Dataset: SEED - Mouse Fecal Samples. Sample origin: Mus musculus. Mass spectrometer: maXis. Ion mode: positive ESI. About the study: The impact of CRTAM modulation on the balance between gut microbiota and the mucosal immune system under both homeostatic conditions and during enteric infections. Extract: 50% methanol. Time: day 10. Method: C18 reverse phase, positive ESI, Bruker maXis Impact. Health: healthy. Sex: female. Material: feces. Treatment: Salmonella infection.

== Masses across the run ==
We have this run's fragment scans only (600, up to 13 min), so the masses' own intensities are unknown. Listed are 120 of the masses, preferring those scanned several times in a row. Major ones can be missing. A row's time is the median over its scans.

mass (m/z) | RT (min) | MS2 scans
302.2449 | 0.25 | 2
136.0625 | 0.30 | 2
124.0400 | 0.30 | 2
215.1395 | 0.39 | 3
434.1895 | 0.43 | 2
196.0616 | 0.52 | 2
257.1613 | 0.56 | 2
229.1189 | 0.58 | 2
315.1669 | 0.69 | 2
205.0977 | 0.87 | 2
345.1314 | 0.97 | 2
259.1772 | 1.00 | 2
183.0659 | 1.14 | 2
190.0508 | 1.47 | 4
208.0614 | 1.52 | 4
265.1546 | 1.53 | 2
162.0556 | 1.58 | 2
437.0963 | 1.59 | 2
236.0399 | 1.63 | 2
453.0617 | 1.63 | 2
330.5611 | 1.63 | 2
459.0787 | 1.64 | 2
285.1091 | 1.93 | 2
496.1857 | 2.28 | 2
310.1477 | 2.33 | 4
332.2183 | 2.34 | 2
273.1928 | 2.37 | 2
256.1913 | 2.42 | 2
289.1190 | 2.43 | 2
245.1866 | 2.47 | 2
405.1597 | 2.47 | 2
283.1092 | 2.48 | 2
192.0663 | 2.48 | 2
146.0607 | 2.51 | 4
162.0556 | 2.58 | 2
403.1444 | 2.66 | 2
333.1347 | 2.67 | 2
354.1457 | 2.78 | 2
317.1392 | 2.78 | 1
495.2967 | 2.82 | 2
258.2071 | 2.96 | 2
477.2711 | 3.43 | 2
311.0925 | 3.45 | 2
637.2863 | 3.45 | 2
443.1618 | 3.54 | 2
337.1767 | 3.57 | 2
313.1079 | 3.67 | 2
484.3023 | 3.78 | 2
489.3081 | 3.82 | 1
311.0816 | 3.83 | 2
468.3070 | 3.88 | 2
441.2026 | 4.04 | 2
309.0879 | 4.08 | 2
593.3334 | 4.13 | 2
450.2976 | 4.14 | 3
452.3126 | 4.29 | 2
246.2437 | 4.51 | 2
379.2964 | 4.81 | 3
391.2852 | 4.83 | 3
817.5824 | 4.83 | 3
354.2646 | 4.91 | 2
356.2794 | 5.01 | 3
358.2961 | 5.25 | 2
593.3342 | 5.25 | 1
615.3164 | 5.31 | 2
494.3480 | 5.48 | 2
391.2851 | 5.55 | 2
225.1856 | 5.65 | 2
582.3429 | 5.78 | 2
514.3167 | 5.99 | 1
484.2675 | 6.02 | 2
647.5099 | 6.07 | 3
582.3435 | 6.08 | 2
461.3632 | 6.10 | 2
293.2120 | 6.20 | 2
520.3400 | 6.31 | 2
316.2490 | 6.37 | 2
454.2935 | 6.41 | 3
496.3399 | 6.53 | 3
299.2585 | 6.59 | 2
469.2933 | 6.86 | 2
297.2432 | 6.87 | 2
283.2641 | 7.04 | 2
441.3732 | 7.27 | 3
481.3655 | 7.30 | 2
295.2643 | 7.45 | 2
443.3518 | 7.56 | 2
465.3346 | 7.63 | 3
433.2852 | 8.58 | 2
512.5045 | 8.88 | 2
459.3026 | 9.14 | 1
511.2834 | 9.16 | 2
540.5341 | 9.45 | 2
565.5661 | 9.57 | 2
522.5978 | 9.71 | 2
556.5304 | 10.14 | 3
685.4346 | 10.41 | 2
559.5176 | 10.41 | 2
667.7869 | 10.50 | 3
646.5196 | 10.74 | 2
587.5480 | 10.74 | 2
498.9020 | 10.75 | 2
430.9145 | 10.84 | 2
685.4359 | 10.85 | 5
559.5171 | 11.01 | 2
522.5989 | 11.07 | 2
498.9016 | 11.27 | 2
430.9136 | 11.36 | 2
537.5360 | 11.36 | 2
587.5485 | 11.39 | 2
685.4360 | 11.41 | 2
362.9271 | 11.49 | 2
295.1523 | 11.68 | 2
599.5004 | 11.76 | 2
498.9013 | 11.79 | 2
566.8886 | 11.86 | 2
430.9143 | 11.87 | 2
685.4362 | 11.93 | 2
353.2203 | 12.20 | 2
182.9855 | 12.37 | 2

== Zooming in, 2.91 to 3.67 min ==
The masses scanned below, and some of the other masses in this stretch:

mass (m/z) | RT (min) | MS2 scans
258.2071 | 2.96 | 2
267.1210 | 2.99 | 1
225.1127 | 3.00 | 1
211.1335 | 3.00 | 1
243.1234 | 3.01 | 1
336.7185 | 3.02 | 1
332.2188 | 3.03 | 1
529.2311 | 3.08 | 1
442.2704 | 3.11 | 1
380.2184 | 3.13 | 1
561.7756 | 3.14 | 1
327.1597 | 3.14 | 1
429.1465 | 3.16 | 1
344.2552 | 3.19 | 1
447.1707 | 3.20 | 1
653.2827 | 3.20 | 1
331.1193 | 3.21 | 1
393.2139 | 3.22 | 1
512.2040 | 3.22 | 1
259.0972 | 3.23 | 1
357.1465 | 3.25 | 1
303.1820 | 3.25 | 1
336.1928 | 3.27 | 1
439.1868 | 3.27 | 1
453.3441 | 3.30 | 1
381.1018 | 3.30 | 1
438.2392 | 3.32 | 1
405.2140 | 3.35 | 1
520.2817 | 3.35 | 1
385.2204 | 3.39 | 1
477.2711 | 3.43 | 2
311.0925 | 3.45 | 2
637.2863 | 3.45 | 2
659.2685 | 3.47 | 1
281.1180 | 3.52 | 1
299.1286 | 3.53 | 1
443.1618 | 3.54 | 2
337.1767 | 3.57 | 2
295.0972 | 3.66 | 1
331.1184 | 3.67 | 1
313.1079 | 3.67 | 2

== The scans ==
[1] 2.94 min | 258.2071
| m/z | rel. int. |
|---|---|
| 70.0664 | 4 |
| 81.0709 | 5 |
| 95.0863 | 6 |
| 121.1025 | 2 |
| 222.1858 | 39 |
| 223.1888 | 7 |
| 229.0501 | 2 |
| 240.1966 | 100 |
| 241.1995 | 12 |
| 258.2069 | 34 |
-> C14H28NO3+; most likely C14H27NO3 as [M+H]+. No structure assigned.
Chance of each structure for C14H27NO3 [M+H]+: CC1NC(CCCCCCCC(=O)O)CCC1O: 0.21 | something else: 0.79
Fragment ions: 70.0664 C4H8N+ | 81.0709 C6H9+ | 95.0863 C7H11+ | 222.1858 C14H24NO+ loss of 2 H2O | 240.1966 C14H26NO2+ loss of H2O | 258.2069 precursor

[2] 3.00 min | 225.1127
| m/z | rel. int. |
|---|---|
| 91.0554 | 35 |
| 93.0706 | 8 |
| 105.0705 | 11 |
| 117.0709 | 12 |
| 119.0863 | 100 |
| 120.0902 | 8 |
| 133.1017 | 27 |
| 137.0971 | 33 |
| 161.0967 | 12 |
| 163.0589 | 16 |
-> Composition C12H17O4+; not identified further.
Fragment ions: 91.0554 C7H7+ | 93.0706 C7H9+ | 105.0705 C8H9+ | 117.0709 C9H9+ | 119.0863 C9H11+ | 133.1017 C10H13+ loss of C2H4O4 | 137.0971 C9H13O+ loss of C3H4O3 | 161.0967 C11H13O+ loss of CH2O2 + H2O

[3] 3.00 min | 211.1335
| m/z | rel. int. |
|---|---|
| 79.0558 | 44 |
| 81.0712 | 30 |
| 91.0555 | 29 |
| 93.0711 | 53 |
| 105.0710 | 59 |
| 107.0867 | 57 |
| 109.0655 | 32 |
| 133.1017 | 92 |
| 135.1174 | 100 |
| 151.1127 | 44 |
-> Composition C12H19O3+; not identified further.
Chance of each structure for C12H18O3 [M+H]+: Jasmonic acid, CCC=CCC1C(=O)CCC1CC(=O)O: 0.18 | something else: 0.82
Fragment ions: 81.0712 C6H9+ | 91.0555 C7H7+ | 93.0711 C7H9+ | 105.0710 C8H9+ | 107.0867 C8H11+ | 109.0655 C7H9O+ | 133.1017 C10H13+ loss of C2H6O3 | 135.1174 C10H15+ loss of C2H4O3 | 151.1127 C10H15O+ loss of C2H4O2

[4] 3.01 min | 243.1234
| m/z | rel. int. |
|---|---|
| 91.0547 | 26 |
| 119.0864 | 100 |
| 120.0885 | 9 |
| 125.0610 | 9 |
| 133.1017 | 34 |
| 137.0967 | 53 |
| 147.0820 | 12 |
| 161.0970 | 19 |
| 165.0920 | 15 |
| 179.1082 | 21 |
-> C12H19O5+; most likely C12H18O5 as [M+H]+. No structure assigned.
Fragment ions: 91.0547 C7H7+ | 119.0864 C9H11+ | 125.0610 C7H9O2+ | 133.1017 C10H13+ | 137.0967 C9H13O+ | 147.0820 C10H11O+ | 161.0970 C11H13O+ | 165.0920 C10H13O2+ loss of C2H6O3 | 179.1082 C11H15O2+ loss of CH2O2 + H2O

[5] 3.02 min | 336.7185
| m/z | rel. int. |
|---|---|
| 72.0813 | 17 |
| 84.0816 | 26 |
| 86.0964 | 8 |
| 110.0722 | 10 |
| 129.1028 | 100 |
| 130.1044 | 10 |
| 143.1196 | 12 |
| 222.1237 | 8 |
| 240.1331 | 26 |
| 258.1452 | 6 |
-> Small ions: 129.1028 C6H13N2O+, 86.0964 C5H12N+, 84.0816 C5H10N+, 72.0813 C4H10N+. Commonly read as 84.0816 (lysine or pipecolate immonium), though other structures fit.

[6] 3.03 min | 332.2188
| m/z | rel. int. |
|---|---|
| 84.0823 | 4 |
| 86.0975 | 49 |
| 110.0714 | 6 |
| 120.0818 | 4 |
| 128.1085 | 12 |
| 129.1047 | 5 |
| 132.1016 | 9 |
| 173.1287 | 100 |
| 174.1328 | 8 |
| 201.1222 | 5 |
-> C15H30N3O5+; most likely C15H29N3O5 as [M+H]+. No structure assigned. Likely class: Carboxylic acids and derivatives.
Chance of each structure for C15H29N3O5 [M+H]+: Ser-Ile-Ile, CCC(C)C(NC(=O)C(NC(=O)C(N)CO)C(C)CC)C(=O)O: 0.16 | Ser-Ile-Leu, CCC(C)C(NC(=O)C(N)CO)C(=O)NC(CC(C)C)C(=O)O: 0.10 | Ser-Leu-Leu, CC(C)CC(NC(=O)C(CC(C)C)NC(=O)C(N)CO)C(=O)O: 0.04 | Ser-Leu-Ile, CCC(C)C(NC(=O)C(CC(C)C)NC(=O)C(N)CO)C(=O)O: 0.04 | something else: 0.66
Fragment ions: 86.0975 C5H12N+ | 110.0714 C5H8N3+ | 120.0818 C8H10N+ | 128.1085 C7H14NO+ | 132.1016 C6H14NO2+ | 173.1287 C8H17N2O2+

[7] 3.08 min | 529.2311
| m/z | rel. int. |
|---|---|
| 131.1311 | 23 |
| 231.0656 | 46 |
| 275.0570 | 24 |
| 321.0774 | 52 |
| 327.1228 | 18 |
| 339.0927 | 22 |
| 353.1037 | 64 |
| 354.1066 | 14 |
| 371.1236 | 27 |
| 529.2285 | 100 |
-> Not annotated.

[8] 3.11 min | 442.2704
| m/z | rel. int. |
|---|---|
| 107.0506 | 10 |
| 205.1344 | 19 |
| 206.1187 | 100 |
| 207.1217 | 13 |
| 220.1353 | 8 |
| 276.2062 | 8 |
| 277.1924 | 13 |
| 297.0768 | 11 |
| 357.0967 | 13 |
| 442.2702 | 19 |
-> C25H36N3O4+; most likely C25H35N3O4 as [M+H]+. No structure assigned. Likely class: Phenols.
Chance of each structure for C25H35N3O4 [M+H]+: NCCCCN(CCCNC(=O)CCc1ccc(O)cc1)C(=O)CCc1ccc(O)cc1 (in silico): 0.11 | O=C(CCc1ccc(O)cc1)NCCCCNCCCNC(=O)CCc1ccc(O)cc1 (in silico): 0.05 | something else: 0.84
Fragment ions: 107.0506 C7H7O+ | 205.1344 C12H17N2O+ | 206.1187 C12H16NO2+ | 220.1353 C13H18NO2+ | 277.1924 C16H25N2O2+ | 442.2702 precursor

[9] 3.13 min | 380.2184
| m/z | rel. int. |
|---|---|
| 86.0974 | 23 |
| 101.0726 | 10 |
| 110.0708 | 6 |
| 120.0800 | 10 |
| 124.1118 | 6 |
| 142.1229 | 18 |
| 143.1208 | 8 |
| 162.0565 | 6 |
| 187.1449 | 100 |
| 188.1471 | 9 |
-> [M+H]+ of C19H29N3O5; a weak lead is Thr-Ile-Phe, CCC(C)C(NC(=O)C(N)C(C)O)C(=O)NC(Cc1ccccc1)C(=O)O or something close to it. Likely class: Polypeptides.
Chance of each structure for C19H29N3O5 [M+H]+: Thr-Ile-Phe, CCC(C)C(NC(=O)C(N)C(C)O)C(=O)NC(Cc1ccccc1)C(=O)O: 0.44 | Thr-Leu-Phe, CC(C)CC(NC(=O)C(N)C(C)O)C(=O)NC(Cc1ccccc1)C(=O)O: 0.07 | something else: 0.49
Fragment ions: 86.0974 C5H12N+ | 124.1118 C8H14N+ | 142.1229 C8H16NO+ | 162.0565 C9H8NO2+ | 187.1449 C9H19N2O2+

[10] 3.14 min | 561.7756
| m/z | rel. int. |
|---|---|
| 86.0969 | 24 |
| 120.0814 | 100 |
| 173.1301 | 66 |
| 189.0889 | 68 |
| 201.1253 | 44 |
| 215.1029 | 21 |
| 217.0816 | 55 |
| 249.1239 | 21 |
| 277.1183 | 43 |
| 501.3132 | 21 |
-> Small ions: 120.0814 C8H10N+, 86.0969 C5H12N+. Commonly read as 120.0814 (phenylalanine immonium), 86.0969 (leucine or isoleucine immonium), though other structures fit.

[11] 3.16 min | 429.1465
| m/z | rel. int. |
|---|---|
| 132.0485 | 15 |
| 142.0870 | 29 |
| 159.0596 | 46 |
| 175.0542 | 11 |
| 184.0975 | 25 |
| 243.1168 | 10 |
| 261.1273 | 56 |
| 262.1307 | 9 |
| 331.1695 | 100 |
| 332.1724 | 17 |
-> C15H30N2O8PS+; most likely C15H29N2O8PS as [M+H]+. No structure assigned. Likely class: Carboxylic acids and derivatives.
Chance of each structure for C15H29N2O8PS [M+H]+: butanoyl-4'-phosphopantetheine, CCCC(=O)SCCNC(=O)CCNC(=O)C(O)C(C)(C)COP(=O)(O)O: 0.48 | something else: 0.52
Fragment ions: 132.0485 C5H10NOS+ | 142.0870 C7H12NO2+ | 159.0596 C6H11N2OS+ | 184.0975 C9H14NO3+ | 331.1695 C15H27N2O4S+ loss of H3PO4

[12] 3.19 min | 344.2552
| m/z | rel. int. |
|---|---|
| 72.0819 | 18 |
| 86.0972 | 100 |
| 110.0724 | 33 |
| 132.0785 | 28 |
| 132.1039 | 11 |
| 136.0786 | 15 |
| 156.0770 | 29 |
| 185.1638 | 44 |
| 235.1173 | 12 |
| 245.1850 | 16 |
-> Best ion formula, uncertain: C17H34N3O4+.
Chance of each structure for C17H33N3O4 [M+H]+: Leu-Val-Ile, CCC(C)C(NC(=O)C(NC(=O)C(N)CC(C)C)C(C)C)C(=O)O: 0.10 | Ile-Val-Leu, CCC(C)C(N)C(=O)NC(C(=O)NC(CC(C)C)C(=O)O)C(C)C: 0.05 | Leu-Val-Leu, CC(C)CC(N)C(=O)NC(C(=O)NC(CC(C)C)C(=O)O)C(C)C: 0.04 | something else: 0.81
Fragment ions: 72.0819 C4H10N+ | 86.0972 C5H12N+ | 110.0724 C5H8N3+ | 156.0770 C6H10N3O2+

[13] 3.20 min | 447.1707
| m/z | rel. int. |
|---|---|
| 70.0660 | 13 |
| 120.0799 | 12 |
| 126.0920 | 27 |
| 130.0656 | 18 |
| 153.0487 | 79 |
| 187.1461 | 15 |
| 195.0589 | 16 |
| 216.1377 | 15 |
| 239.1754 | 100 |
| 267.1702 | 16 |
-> Small ions: 130.0656 C9H8N+, 126.0920 C7H12NO+, 70.0660 C4H8N+. Commonly read as 130.0656 (indole methylene), though other structures fit.

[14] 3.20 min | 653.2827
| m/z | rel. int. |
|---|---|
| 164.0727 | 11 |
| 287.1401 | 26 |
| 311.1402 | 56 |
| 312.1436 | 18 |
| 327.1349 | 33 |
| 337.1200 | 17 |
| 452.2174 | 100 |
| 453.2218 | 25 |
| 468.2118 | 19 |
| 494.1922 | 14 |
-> Level 4: C36H39F3N2O6 | [M+H]+.
Fragment ions: 164.0727 C6H11FNO3+ | 327.1349 C18H19N2O4+

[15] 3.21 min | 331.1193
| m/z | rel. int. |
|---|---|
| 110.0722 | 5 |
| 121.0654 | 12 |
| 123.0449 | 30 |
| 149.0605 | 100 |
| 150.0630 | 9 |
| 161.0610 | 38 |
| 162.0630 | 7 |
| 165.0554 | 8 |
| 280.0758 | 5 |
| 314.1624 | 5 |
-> C18H19O6+; most likely C18H18O6 as [M+H]+. No structure assigned. This scan alone may not settle the call.
Chance of each structure for C18H18O6 [M+H]+: 3,4-bis[(3,4-dihydroxyphenyl)methyl]oxolan-2-one, O=C1OCC(Cc2ccc(O)c(O)c2)C1Cc1ccc(O)c(O)c1: 0.09 | O=C1OCC(Cc2cc(O)cc(O)c2)C1Cc1cc(O)cc(O)c1 (in silico): 0.04 | something else: 0.87
Fragment ions: 121.0654 C8H9O+ | 123.0449 C7H7O2+ | 149.0605 C9H9O2+ | 161.0610 C10H9O2+ | 165.0554 C9H9O3+

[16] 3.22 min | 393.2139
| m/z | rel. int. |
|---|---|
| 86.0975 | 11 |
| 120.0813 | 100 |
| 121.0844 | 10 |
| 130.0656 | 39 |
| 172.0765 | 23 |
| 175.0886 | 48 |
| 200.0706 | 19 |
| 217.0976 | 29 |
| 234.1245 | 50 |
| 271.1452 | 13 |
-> [M+H]+ of C19H28N4O5; a weak lead is Asn-Phe-Leu, CC(C)CC(NC(=O)C(Cc1ccccc1)NC(=O)C(N)CC(N)=O)C(=O)O or something close to it. Likely class: Polypeptides.
Chance of each structure for C19H28N4O5 [M+H]+: Asn-Phe-Leu, CC(C)CC(NC(=O)C(Cc1ccccc1)NC(=O)C(N)CC(N)=O)C(=O)O: 0.32 | Asn-Phe-Ile, CCC(C)C(NC(=O)C(Cc1ccccc1)NC(=O)C(N)CC(N)=O)C(=O)O: 0.09 | something else: 0.59
Fragment ions: 86.0975 C5H12N+ | 120.0813 C8H10N+ | 130.0656 C9H8N+ | 172.0765 C11H10NO+ | 200.0706 C12H10NO2+ | 217.0976 C12H13N2O2+ | 234.1245 C12H16N3O2+ | 271.1452 C16H19N2O2+

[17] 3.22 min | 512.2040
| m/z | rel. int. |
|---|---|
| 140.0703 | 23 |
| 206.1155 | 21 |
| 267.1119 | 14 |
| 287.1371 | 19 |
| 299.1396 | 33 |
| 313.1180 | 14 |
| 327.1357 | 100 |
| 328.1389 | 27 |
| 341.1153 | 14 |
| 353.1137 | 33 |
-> Not annotated.

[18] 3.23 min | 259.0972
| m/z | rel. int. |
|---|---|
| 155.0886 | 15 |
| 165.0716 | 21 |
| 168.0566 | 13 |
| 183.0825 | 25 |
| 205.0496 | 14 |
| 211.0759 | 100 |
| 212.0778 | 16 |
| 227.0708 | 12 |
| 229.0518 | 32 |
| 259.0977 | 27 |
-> Composition C15H15O4+; not identified further.
Fragment ions: 165.0716 C13H9+ loss of C2H6O4 | 205.0496 C11H9O4+ loss of C4H6 | 211.0759 C14H11O2+ loss of CH4O2 | 227.0708 C14H11O3+ loss of CH4O | 259.0977 precursor

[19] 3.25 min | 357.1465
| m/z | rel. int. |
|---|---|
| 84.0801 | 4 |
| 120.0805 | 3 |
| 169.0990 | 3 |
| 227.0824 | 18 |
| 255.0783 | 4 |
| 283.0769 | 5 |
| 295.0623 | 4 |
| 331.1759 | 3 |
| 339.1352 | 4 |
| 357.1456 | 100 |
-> Best ion formula, uncertain: C20H17N6O+.
Fragment ions: 120.0805 C8H10N+ | 227.0824 C11H9N5O+• | 339.1352 C20H15N6+ loss of H2O | 357.1456 precursor

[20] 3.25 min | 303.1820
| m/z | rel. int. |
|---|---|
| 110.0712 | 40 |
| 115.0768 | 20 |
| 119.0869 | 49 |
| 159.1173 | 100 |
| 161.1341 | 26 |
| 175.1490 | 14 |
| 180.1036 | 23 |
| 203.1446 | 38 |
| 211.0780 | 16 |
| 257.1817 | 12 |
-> Best ion formula, uncertain: C15H27O6+. This scan alone may not settle the call.
Fragment ions: 115.0768 C6H11O2+ | 119.0869 C9H11+ | 159.1173 C12H15+ | 161.1341 C12H17+ | 175.1490 C13H19+ | 203.1446 C14H19O+

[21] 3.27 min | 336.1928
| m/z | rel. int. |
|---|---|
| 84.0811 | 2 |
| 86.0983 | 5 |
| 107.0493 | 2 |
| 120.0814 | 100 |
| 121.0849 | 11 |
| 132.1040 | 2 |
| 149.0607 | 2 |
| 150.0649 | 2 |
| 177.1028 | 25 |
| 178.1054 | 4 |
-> C17H26N3O4+; most likely C17H25N3O4 as [M+H]+. No structure assigned.
Chance of each structure for C17H25N3O4 [M+H]+: Gly-Phe-Leu, CC(C)CC(NC(=O)C(Cc1ccccc1)NC(=O)CN)C(=O)O: 0.20 | Gly-Phe-Ile, CCC(C)C(NC(=O)C(Cc1ccccc1)NC(=O)CN)C(=O)O: 0.06 | Phe-Gly-Leu, CC(C)CC(NC(=O)CNC(=O)C(N)Cc1ccccc1)C(=O)O: 0.03 | something else: 0.71
Fragment ions: 120.0814 C8H10N+ | 177.1028 C10H13N2O+

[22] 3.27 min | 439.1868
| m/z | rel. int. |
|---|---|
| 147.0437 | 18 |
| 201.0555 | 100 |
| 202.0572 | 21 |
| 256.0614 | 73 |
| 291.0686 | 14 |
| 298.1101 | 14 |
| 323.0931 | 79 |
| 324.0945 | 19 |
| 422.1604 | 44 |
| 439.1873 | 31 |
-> C24H27N2O6+; most likely C24H26N2O6 as [M+H]+. No structure assigned.
Fragment ions: 201.0555 C12H9O3+ | 256.0614 C14H10NO4+ | 298.1101 C17H16NO4+ | 323.0931 C19H15O5+ | 422.1604 C24H24NO6+ loss of NH3 | 439.1873 precursor

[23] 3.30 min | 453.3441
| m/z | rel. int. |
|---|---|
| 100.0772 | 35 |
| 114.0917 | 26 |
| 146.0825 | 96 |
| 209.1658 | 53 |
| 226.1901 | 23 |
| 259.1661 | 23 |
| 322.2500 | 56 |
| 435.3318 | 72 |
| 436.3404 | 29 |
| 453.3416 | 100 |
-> Small ions: 146.0825 C6H12NO3+.

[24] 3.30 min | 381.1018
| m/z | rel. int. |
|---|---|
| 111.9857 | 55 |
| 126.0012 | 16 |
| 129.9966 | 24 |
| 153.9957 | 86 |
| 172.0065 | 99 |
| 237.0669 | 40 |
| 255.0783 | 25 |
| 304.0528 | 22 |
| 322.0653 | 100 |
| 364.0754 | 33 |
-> Best ion formula, uncertain: C19H17N4O3S+.
Fragment ions: 111.9857 C4H2NOS+ | 126.0012 C5H4NOS+ | 129.9966 C4H4NO2S+ | 153.9957 C6H4NO2S+ | 172.0065 C6H6NO3S+ | 237.0669 C14H9N2O2+ | 255.0783 C14H11N2O3+ | 322.0653 C17H12N3O2S+ loss of C2H5NO | 364.0754 C19H14N3O3S+ loss of NH3

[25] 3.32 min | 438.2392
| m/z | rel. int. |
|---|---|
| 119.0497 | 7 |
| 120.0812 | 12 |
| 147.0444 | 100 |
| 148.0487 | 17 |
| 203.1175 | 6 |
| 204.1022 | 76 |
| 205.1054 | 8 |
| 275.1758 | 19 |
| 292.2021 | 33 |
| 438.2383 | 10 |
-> Level 3: C25H31N3O4 | [M+H]+ | Dicoumaroyl Spermidine or isomer | O=C(C=Cc1ccc(O)cc1)NCCCCNCCCNC(=O)C=Cc1ccc(O)cc1. Class: Benzenoids / Benzene and substituted derivatives.
Fragment ions: 119.0497 C8H7O+ | 147.0444 C9H7O2+ | 204.1022 C12H14NO2+ | 275.1758 C16H23N2O2+ | 292.2021 C16H26N3O2+ | 438.2383 precursor

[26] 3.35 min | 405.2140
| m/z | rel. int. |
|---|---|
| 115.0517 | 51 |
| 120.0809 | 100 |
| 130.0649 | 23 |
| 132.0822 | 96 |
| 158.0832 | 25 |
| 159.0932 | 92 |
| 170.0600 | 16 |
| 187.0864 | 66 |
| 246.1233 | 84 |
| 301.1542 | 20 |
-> Small ions: 132.0822 C9H10N+, 120.0809 C8H10N+. Commonly read as 120.0809 (phenylalanine immonium), though other structures fit.

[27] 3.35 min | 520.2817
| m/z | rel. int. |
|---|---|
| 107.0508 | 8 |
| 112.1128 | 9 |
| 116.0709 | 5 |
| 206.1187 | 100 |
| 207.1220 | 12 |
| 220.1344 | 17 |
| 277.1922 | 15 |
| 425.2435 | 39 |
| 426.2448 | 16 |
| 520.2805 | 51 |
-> Candidate ion formulas, none certain: C30H38N3O5+ 0.28. Small ions: 116.0709 C5H10NO2+, 112.1128 C7H14N+.

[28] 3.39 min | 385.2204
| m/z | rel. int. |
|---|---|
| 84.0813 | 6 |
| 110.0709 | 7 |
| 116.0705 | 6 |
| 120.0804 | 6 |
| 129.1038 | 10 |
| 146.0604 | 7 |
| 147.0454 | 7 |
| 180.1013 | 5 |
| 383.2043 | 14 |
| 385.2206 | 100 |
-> Small ions: 116.0705 C5H10NO2+, 84.0813 C5H10N+. Commonly read as 84.0813 (lysine or pipecolate immonium), though other structures fit.

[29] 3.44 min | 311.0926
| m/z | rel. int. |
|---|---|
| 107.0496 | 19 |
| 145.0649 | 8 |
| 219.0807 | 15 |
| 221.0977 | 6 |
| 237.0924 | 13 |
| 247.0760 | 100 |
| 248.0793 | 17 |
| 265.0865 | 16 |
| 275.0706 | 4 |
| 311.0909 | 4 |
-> Composition C18H15O5+; not identified further.
Fragment ions: 107.0496 C7H7O+ | 145.0649 C10H9O+ | 219.0807 C16H11O+ loss of C2H4O4 | 221.0977 C16H13O+ loss of C2H2O4 | 237.0924 C16H13O2+ loss of C2H2O3 | 247.0760 C17H11O2+ loss of CH2O2 + H2O | 265.0865 C17H13O3+ loss of CH2O2 | 275.0706 C18H11O3+ loss of 2 H2O | 311.0909 precursor

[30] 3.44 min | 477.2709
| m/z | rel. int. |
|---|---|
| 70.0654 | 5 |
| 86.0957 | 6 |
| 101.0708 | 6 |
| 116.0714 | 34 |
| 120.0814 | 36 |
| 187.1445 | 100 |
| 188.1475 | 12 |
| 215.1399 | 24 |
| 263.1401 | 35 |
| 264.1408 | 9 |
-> C24H37N4O6+; most likely C24H36N4O6 as [M+H]+. No structure assigned. Likely class: Polypeptides.
Chance of each structure for C24H36N4O6 [M+H]+: CCC(C)C(NC(=O)C(N)C(C)O)C(=O)NC(Cc1ccccc1)C(=O)N1CCCC1C(=O)O (in silico): 0.13 | CC(C)CC(NC(=O)C(N)C(C)O)C(=O)NC(Cc1ccccc1)C(=O)N1CCCC1C(=O)O (in silico): 0.08 | something else: 0.79
Fragment ions: 70.0654 C4H8N+ | 101.0708 C4H9N2O+ | 116.0714 C5H10NO2+ | 120.0814 C8H10N+ | 187.1445 C9H19N2O2+ | 215.1399 C10H19N2O3+ | 263.1401 C14H19N2O3+

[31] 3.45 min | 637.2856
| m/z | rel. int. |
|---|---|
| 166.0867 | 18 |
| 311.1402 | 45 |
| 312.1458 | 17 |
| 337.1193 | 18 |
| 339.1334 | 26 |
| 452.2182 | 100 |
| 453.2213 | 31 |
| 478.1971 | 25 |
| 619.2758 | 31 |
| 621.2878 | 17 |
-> C33H41N4O9+; most likely C33H40N4O9 as [M+H]+. No structure assigned.
Chance of each structure for C33H40N4O9 [M+H]+: CC1=C(CCC(=O)O)C(=Cc2[nH]c(CC3NC(=O)C(C(O)CO)=C3C)c(C)c2CCC(=O)O)N=C1C=C1NC(=O)C(C)=C1CCO (in silico): 0.06 | Cc1c(C=O)[nH]c(Cc2[nH]c3c(c2C)C(=O)C(C(=O)O)C3c2[nH]c(CC3NC(=O)C(CO)C3C)c(C)c2CCC(=O)O)c1CCO (in silico): 0.04 | something else: 0.90
Fragment ions: 166.0867 C9H12NO2+ | 311.1402 C18H19N2O3+ | 337.1193 C19H17N2O4+ | 339.1334 C16H21NO7+•

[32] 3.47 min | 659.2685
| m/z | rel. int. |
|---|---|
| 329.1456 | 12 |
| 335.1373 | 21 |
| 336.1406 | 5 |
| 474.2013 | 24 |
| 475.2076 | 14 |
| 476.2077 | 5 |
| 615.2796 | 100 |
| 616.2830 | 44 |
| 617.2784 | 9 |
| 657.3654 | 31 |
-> Appears at about the same time as scan 31, and the two masses fit one molecule, C33H40N4O9, as [M+H]+ there and [M+Na]+ here. So this ion is probably C33H40N4NaO9+.
Fragment ions: 474.2013 C25H29N3NaO5+ | 615.2796 C32H40N4NaO7+ loss of CO2

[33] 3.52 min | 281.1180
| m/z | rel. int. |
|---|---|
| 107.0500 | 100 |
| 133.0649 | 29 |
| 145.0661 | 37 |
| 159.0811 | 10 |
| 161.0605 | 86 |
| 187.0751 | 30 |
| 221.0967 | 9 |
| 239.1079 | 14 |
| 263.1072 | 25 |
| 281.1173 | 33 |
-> Composition C18H17O3+; not identified further.
Fragment ions: 107.0500 C7H7O+ | 133.0649 C9H9O+ | 145.0661 C10H9O+ | 159.0811 C11H11O+ | 161.0605 C10H9O2+ | 221.0967 C16H13O+ loss of C2H4O2 | 239.1079 C16H15O2+ loss of C2H2O | 263.1072 C18H15O2+ loss of H2O | 281.1173 precursor

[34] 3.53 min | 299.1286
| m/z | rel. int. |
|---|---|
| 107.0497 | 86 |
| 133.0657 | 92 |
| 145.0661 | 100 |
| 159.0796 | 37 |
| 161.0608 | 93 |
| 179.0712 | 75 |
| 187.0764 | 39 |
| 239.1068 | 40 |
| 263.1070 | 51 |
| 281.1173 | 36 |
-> Composition C18H19O4+; not identified further.
Fragment ions: 107.0497 C7H7O+ | 133.0657 C9H9O+ | 145.0661 C10H9O+ | 161.0608 C10H9O2+ | 179.0712 C10H11O3+ | 187.0764 C12H11O2+ | 239.1068 C16H15O2+ loss of C2H4O2 | 263.1070 C18H15O2+ loss of 2 H2O | 281.1173 C18H17O3+ loss of H2O

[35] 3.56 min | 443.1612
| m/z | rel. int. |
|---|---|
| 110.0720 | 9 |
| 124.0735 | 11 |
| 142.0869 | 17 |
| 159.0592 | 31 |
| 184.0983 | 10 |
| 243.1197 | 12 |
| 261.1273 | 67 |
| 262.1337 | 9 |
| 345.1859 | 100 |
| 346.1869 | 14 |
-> C16H32N2O8PS+; most likely C16H31N2O8PS as [M+H]+. No structure assigned. Likely class: Carboxylic acids and derivatives.
Chance of each structure for C16H31N2O8PS [M+H]+: CCCCC(=O)SCCNC(=O)CCNC(=O)C(O)C(C)(C)COP(=O)(O)O (in silico): 0.13 | CC(C)CC(=O)SCCNC(=O)CCNC(=O)C(O)C(C)(C)COP(=O)(O)O (in silico): 0.06 | something else: 0.81
Fragment ions: 142.0869 C7H12NO2+ | 159.0592 C6H11N2OS+ | 184.0983 C9H14NO3+ | 345.1859 C16H29N2O4S+ loss of H3PO4

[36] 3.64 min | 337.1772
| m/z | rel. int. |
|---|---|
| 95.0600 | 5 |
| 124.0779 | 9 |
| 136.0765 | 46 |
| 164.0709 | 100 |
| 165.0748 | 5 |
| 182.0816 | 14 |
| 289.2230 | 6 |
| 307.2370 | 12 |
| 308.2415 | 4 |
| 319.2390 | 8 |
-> Best ion formula, uncertain: C17H25N2O5+.
Fragment ions: 95.0600 C5H7N2+ | 136.0765 C8H10NO+ | 164.0709 C9H10NO2+ | 182.0816 C9H12NO3+

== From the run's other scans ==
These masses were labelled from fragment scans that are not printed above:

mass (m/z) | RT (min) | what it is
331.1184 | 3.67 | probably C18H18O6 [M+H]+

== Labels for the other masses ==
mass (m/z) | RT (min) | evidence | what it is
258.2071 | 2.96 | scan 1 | probably C14H27NO3 [M+H]+
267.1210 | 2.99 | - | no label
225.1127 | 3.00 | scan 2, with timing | probably [M+H-H2O]+ of the molecule that gives 243.1234 (C12H18O5)
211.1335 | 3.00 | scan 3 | C12H19O3+
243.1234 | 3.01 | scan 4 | probably C12H18O5 [M+H]+
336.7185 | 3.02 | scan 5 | no label
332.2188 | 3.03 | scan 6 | probably C15H29N3O5 [M+H]+
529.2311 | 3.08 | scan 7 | no label
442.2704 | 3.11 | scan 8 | probably C25H35N3O4 [M+H]+
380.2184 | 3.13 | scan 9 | tentatively Thr-Ile-Phe or an isomer, C19H29N3O5 [M+H]+
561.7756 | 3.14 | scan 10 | no label
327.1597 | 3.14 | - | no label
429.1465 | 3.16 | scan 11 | probably C15H29N2O8PS [M+H]+
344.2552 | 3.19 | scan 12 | tentatively C17H34N3O4+
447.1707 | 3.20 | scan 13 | no label
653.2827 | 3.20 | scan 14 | probably C36H39F3N2O6 [M+H]+
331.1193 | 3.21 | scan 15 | probably C18H18O6 [M+H]+
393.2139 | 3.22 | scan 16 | tentatively Asn-Phe-Leu or an isomer, C19H28N4O5 [M+H]+
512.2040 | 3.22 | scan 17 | no label
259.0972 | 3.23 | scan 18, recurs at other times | C15H15O4+ (perhaps background, or a peak's tail)
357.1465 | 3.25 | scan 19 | tentatively C20H17N6O+
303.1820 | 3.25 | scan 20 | tentatively C15H27O6+
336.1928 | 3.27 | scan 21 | probably C17H25N3O4 [M+H]+
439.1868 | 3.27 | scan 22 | probably C24H26N2O6 [M+H]+
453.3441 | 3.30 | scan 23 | no label
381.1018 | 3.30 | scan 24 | tentatively C19H17N4O3S+
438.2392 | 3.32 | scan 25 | tentatively Dicoumaroyl Spermidine or an isomer, C25H31N3O4 [M+H]+
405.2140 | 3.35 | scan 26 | no label
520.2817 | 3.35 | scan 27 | no label
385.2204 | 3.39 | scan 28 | no label
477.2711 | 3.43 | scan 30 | probably C24H36N4O6 [M+H]+
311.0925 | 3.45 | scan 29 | C18H15O5+
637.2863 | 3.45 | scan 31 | probably C33H40N4O9 [M+H]+
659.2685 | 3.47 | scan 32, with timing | probably [M+Na]+ of the molecule that gives 637.2863 (C33H40N4O9)
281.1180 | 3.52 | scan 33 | C18H17O3+
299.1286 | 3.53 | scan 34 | C18H19O4+
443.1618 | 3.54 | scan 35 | probably C16H31N2O8PS [M+H]+
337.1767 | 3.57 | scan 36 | tentatively C17H25N2O5+
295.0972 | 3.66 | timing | probably [M+H-2H2O]+ of the molecule that gives 331.1184 (C18H18O6)
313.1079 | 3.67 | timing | probably [M+H-H2O]+ of the molecule that gives 331.1184 (C18H18O6)

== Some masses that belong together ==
- At 3.01 min, 2 masses probably come from one molecule, C12H18O5: 243.1234 [M+H]+ and 225.1127 [M+H-H2O]+.
- At 3.45 min, 2 masses probably come from one molecule, C33H40N4O9: 637.2863 [M+H]+ and 659.2685 [M+Na]+.
- At 3.67 min, 3 masses probably come from one molecule, C18H18O6: 331.1184 [M+H]+, 313.1079 [M+H-H2O]+ and 295.0972 [M+H-2H2O]+.